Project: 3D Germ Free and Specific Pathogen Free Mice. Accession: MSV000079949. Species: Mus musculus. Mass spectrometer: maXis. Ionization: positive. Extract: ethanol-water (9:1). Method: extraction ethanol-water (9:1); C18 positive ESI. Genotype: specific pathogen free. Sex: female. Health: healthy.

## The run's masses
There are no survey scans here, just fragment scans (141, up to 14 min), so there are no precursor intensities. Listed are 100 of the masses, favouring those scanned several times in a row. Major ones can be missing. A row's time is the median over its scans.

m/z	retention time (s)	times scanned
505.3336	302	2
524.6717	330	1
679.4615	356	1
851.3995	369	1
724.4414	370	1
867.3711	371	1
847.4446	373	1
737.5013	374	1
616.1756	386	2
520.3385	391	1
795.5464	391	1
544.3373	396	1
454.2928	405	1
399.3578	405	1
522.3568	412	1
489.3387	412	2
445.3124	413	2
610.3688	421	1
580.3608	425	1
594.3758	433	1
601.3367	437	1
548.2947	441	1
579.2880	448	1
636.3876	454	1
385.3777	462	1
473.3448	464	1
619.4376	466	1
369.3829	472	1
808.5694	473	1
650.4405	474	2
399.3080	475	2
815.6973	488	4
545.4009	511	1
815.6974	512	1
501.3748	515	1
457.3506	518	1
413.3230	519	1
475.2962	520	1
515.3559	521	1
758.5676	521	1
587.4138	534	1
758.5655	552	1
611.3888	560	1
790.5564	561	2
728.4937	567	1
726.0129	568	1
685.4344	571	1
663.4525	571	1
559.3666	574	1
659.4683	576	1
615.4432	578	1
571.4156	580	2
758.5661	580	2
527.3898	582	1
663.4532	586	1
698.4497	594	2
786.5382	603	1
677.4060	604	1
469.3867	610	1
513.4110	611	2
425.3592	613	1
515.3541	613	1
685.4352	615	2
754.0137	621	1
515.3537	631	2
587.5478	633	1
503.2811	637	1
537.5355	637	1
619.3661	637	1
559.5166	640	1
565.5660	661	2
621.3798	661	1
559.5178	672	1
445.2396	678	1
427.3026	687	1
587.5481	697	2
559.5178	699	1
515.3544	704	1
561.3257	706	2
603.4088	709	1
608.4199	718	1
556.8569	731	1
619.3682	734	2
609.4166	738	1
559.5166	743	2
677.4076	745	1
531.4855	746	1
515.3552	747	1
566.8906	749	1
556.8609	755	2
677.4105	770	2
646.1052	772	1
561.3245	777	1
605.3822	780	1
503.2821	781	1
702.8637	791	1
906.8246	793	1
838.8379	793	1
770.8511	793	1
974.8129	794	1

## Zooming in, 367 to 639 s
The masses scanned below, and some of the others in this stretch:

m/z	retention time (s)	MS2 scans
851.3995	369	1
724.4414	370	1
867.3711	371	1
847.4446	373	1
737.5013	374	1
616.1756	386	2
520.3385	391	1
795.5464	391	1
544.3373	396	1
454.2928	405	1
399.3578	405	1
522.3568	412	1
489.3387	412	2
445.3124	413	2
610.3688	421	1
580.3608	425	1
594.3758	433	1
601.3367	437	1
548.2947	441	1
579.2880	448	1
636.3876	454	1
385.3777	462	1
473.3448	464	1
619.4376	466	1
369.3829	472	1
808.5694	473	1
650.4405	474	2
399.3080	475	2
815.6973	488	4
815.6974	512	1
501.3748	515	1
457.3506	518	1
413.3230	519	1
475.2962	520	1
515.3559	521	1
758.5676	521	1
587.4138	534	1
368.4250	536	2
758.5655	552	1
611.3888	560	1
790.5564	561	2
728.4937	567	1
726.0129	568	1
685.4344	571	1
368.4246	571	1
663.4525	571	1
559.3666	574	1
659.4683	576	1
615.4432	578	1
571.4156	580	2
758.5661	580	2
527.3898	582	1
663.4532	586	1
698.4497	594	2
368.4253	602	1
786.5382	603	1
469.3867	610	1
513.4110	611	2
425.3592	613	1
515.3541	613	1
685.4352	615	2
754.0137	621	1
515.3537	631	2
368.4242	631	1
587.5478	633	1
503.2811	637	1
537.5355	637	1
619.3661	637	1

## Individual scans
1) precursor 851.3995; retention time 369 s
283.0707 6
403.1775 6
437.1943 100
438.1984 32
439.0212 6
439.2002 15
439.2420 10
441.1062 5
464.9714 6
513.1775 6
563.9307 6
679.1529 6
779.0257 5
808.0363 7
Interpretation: Ion formula probably C48H60NaO12+. A better scan would help confirm this.
Annotated peaks:
  513.1775 = C27H29O10+
  403.1775 = C22H27O7+

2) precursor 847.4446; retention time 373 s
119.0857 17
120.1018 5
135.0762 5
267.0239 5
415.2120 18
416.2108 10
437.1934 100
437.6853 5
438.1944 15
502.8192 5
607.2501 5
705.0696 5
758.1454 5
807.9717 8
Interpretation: Fragments with one fitting formula: 120.1018 C5H14NO2+, 119.0857 C9H11+.

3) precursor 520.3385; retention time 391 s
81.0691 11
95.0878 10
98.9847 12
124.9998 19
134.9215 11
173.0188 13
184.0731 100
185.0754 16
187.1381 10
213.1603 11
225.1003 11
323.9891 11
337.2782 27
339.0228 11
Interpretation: C26H51NO7P+; most likely C26H50NO7P as [M+H]+. No structure assigned. Class: Glycerophospholipids.
Annotated peaks:
  337.2782 = C24H35N+•
  225.1003 = C11H15NO4+•
  184.0731 = C5H15NO4P+
  124.9998 = C2H6O4P+
  98.9847 = H4O4P+
  81.0691 = C6H9+

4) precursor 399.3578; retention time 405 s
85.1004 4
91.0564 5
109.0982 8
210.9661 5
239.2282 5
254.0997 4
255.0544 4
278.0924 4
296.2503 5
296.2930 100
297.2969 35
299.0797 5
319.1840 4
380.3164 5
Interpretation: C23H47N2O3+; most likely C23H46N2O3 as [M+H]+. No structure assigned. Class: Carboxylic acids and derivatives. A better scan would help confirm this.
Annotated peaks:
  296.2930 = C19H38NO+ (C4H9NO2 lost)
  85.1004 = C6H13+
Chance of each structure for C23H46N2O3 [M+H]+:
  pendecamaine, CCCCCCCCCCCCCCCC(=O)NCCC[N+](C)(C)CC(=O)[O-] (45%)
  other (55%)

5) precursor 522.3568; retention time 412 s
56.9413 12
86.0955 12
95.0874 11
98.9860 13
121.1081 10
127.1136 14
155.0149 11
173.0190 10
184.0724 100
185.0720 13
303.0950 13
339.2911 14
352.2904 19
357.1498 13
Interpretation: Ion formula C26H53NO7P+; adduct and structure open. A better scan would help confirm this.
Annotated peaks:
  339.2911 = C21H39O3+ (C5H14NO4P lost)
  184.0724 = C5H15NO4P+
  86.0955 = C5H12N+

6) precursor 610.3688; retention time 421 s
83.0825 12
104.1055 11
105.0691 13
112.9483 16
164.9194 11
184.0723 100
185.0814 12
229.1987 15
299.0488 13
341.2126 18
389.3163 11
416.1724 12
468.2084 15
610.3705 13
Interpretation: Ion formula probably C29H57NO10P+. Class: Glycerophospholipids.
Annotated peaks:
  610.3705 = C29H57NO10P+ precursor
  389.3163 = C22H46O3P+
  341.2126 = C18H32NO3P+•
  185.0814 = C9H13O4+
  184.0723 = C5H15NO4P+
  105.0691 = C8H9+

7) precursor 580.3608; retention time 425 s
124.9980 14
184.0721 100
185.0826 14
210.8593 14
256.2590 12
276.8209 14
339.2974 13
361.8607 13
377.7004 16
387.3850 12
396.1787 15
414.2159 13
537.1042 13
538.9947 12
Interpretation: Ion formula probably C28H55NO9P+.

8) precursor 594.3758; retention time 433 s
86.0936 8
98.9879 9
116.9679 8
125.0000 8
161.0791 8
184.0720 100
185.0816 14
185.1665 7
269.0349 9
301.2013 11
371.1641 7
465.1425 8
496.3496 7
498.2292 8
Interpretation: Ion formula probably C29H57NO9P+. Class: Glycerophospholipids.
Annotated peaks:
  301.2013 = C16H29O5+
  185.0816 = C9H13O4+
  125.0000 = C2H6O4P+

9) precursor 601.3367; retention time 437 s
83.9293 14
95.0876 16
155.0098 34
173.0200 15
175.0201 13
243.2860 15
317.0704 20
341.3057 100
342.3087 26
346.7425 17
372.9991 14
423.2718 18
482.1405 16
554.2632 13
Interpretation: A weak lead: LPI 18:0, C27H53O12P, [M+H]+.

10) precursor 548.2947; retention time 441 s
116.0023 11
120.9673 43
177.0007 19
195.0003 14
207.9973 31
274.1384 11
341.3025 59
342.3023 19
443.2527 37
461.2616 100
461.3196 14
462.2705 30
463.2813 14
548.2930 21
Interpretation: Ion formula C24H48NNaO9P+; adduct and structure open.

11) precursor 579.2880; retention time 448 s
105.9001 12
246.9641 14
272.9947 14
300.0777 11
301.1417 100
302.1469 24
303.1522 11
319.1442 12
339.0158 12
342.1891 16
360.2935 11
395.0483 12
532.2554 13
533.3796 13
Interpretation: Ion formula probably C32H44NaO8+. A better scan would help confirm this.

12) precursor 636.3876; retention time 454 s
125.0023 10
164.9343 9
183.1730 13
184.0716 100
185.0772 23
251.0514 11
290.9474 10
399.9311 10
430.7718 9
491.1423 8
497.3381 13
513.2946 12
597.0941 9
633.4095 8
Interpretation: Ion formula probably C31H59NO10P+.

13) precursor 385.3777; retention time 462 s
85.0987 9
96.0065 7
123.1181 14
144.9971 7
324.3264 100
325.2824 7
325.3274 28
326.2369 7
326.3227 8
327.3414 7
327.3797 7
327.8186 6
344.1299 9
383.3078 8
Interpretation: Ion formula probably C23H49N2O2+.
Annotated peaks:
  324.3264 = C21H42NO+ (C2H7NO lost)
Chance of each structure for C23H48N2O2 [M+H]+:
  N,N-dimethyl-3-(octadecanoylamino)propan-1-amine oxide, CCCCCCCCCCCCCCCCCC(=O)NCCC[N+](C)(C)[O-] (19%)
  other (81%)

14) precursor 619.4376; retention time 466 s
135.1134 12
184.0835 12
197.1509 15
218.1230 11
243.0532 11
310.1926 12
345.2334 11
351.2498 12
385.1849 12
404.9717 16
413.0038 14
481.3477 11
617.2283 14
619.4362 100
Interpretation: Ion formula probably C31H64NaO10+. This ion alone may not settle the call.

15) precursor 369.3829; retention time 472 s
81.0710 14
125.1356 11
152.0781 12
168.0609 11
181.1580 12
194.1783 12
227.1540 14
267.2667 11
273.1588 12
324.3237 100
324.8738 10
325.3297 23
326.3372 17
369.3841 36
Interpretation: Ion formula probably C23H49N2O+.

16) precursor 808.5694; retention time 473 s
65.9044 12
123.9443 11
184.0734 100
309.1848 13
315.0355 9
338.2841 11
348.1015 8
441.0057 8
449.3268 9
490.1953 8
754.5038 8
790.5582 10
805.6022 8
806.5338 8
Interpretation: C42H83NO11P+; most likely C42H82NO11P as [M+H]+. No structure assigned.
Annotated peaks:
  790.5582 = C42H81NO10P+ (H2O lost)
  338.2841 = C24H36N+
  309.1848 = C21H25O2+
  184.0734 = C5H15NO4P+
Chance of each structure:
  CCCCCCCCCCCCCCCC(=O)OCC(COP(=O)([O-])OCC[N+](C)(C)C)OC(=O)CCCCCCCC1OOC(CCCCCCCC)O1 as [M+H]+ (48%)
  CCCCCCCCCCCCCCCC(=O)OCC(COP(=O)(O)OCC[N+](C)(C)C)OC(=O)CCCCCCCC1OOOC1CCCCCCCC as [M]+ (4%)
  other (48%)

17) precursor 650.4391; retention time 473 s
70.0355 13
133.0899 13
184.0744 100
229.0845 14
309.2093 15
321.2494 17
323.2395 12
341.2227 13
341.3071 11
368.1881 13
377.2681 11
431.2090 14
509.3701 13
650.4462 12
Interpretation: Likely the lipid PC 25:1;O (C33H64NO9P, [M+H]+).
Annotated peaks:
  650.4462 = C33H65NO9P+ precursor
  341.2227 = C19H34O3P+
  309.2093 = C21H27NO+•
  184.0744 = C5H15NO4P+

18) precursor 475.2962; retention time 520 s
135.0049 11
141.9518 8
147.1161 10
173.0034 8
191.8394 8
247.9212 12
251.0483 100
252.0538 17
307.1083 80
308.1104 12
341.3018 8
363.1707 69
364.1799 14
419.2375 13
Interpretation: Ion formula C28H44O4P+; adduct and structure open. Class: Organic phosphoric acids and derivatives.
Annotated peaks:
  364.1799 = C20H29O4P+•
  363.1707 = C20H28O4P+ (C8H16 lost)
  307.1083 = C16H20O4P+ (C12H24 lost)
  147.1161 = C11H15+

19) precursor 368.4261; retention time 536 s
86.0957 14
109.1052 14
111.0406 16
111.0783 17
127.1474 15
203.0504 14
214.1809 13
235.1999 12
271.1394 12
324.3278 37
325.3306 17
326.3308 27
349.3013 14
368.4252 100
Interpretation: Ion formula probably C25H54N+. A better scan would help confirm this. Much of the strong signal is not assigned to this ion.

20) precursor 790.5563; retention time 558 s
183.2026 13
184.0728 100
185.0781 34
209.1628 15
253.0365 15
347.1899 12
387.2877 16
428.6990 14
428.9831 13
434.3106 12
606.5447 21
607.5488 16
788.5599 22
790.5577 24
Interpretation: Ion formula probably C42H81NO10P+. Class: Glycerophospholipids.
Annotated peaks:
  790.5577 = C42H81NO10P+ precursor
  606.5447 = C38H72NO4+ (C4H9O6P lost)
  434.3106 = C22H44NO7+
  387.2877 = C25H39O3+
  347.1899 = C23H25NO2+•
  184.0728 = C5H15NO4P+

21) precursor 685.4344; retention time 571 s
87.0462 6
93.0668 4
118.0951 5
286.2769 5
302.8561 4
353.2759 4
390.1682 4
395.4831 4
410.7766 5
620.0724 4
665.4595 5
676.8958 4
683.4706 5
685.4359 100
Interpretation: Ion formula C42H63NaO4P+; adduct and structure open. This ion alone may not settle the call.

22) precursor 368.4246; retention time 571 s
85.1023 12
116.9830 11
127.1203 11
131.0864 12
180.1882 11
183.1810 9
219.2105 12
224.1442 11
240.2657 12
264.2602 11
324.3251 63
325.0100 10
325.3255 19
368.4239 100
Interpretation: Ion formula probably C25H54N+. Much of the strong signal is not assigned to this ion.

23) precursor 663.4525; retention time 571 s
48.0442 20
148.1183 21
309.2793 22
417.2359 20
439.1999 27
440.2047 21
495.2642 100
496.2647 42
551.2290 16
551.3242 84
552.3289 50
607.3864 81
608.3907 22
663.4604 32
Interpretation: [M+H]+ of C42H63O4P; best candidate, uncertain: Tris(2,4-di-tert-butylphenyl)phosphate, CC(C)(C)c1ccc(OP(=O)(Oc2ccc(C(C)(C)C)cc2C(C)(C)C)Oc2ccc(C(C)(C)C)cc2C(C)(C)C)c(C(C)(C)C)c1.

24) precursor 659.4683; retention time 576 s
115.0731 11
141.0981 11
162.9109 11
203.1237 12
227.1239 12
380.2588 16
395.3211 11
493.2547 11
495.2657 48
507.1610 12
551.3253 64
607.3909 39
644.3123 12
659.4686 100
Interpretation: Ion formula probably C34H68NaO10+. This ion alone may not settle the call. Much of the strong signal is not assigned to this ion.

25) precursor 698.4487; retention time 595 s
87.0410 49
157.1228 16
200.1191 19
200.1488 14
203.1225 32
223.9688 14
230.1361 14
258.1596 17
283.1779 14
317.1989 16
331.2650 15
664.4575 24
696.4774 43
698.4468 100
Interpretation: Fragments with one fitting formula: 157.1228 C9H17O2+.

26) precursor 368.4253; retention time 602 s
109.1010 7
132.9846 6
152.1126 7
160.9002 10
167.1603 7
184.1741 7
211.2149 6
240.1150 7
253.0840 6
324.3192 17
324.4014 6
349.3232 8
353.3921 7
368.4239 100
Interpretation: Ion formula probably C25H54N+. A better scan would help confirm this.

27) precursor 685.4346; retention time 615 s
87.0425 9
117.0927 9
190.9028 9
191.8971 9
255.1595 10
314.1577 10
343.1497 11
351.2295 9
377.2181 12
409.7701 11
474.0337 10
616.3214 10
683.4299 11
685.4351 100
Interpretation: Ion formula probably C42H63NaO4P+. This ion alone may not settle the call.

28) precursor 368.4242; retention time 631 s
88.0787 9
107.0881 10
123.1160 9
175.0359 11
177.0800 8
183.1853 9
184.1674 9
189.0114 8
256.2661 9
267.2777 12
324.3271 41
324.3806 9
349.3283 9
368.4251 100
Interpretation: Ion formula probably C25H54N+.

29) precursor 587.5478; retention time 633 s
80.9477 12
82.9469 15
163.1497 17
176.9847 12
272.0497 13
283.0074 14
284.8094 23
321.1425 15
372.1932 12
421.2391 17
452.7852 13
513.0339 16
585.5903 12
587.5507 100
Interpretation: Ion formula probably C36H72N2NaO2+. This ion alone may not settle the call. Much of the strong signal is not assigned to this ion.

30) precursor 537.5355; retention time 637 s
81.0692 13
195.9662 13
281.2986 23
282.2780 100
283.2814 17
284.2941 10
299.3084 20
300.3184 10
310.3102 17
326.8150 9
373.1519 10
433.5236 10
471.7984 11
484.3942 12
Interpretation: Ion formula probably C34H69N2O2+.
Annotated peaks:
  310.3102 = C20H40NO+
  284.2941 = C18H38NO+
  282.2780 = C18H36NO+
  81.0692 = C6H9+
Chance of each structure for C34H68N2O2 [M+H]+:
  N-[2-(hexadecanoylamino)ethyl]hexadecanamide, CCCCCCCCCCCCCCCC(=O)NCCNC(=O)CCCCCCCCCCCCCCC (29%)
  2-hexyl-N-[2-(2-hexyldecanoylamino)ethyl]decanamide, CCCCCCCCC(CCCCCC)C(=O)NCCNC(=O)C(CCCCCC)CCCCCCCC (6%)
  other (65%)

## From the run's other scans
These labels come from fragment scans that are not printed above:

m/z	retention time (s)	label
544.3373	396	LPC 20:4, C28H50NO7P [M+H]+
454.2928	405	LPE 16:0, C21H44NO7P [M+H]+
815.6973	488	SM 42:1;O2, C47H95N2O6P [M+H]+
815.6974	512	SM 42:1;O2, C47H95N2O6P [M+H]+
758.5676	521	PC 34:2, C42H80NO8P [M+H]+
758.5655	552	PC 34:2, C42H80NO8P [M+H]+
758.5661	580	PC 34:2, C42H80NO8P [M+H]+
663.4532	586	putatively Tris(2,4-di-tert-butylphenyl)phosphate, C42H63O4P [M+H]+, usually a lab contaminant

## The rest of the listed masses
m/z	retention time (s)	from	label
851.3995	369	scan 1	tentatively C48H60NaO12+
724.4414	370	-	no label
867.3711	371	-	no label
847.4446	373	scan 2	no label
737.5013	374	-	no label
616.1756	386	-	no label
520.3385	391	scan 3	probably C26H50NO7P [M+H]+
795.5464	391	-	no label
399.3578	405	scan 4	probably C23H46N2O3 [M+H]+
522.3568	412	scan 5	probably C26H53NO7P+
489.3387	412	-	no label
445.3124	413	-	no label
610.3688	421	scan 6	tentatively C29H57NO10P+
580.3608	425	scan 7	tentatively C28H55NO9P+
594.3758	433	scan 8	tentatively C29H57NO9P+
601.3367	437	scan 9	tentatively LPI 18:0, C27H53O12P [M+H]+
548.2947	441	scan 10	probably C24H48NNaO9P+
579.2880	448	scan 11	tentatively C32H44NaO8+
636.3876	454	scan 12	tentatively C31H59NO10P+
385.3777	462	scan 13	tentatively C23H49N2O2+
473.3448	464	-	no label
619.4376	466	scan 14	tentatively C31H64NaO10+
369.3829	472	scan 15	tentatively C23H49N2O+
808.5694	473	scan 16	probably C42H82NO11P [M+H]+
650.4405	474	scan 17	likely PC 25:1;O, C33H64NO9P [M+H]+
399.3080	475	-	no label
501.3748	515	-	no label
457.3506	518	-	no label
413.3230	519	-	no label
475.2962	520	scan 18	C28H44O4P+
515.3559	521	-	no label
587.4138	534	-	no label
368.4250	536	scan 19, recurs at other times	tentatively C25H54N+ (the spectrum may be mixed) (perhaps background, or a peak's tail)
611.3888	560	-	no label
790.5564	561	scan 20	tentatively C42H81NO10P+
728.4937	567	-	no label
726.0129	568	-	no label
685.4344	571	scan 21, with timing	probably [M+Na]+ of the molecule that gives 663.4525 (tentatively Tris(2,4-di-tert-butylphenyl)phosphate), usually a lab contaminant
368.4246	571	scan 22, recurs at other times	tentatively C25H54N+ (the spectrum may be mixed) (perhaps background, or a peak's tail)
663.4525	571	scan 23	tentatively Tris(2,4-di-tert-butylphenyl)phosphate, C42H63O4P [M+H]+, usually a lab contaminant
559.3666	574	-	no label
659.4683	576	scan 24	tentatively C34H68NaO10+ (the spectrum may be mixed)
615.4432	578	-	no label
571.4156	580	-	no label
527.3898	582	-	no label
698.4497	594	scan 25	no label
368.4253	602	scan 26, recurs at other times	tentatively C25H54N+ (perhaps background, or a peak's tail)
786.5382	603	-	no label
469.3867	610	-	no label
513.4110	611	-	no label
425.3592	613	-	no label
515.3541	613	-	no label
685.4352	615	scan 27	tentatively C42H63NaO4P+
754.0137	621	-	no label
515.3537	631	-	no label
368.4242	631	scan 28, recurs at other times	tentatively C25H54N+ (perhaps background, or a peak's tail)
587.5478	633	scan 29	tentatively C36H72N2NaO2+ (the spectrum may be mixed)
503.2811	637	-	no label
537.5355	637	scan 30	tentatively C34H69N2O2+
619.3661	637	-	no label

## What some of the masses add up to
- At 571 s, 2 masses probably come from one molecule, tentatively Tris(2,4-di-tert-butylphenyl)phosphate (C42H63O4P), usually a lab contaminant: 663.4525 [M+H]+ and 685.4344 [M+Na]+.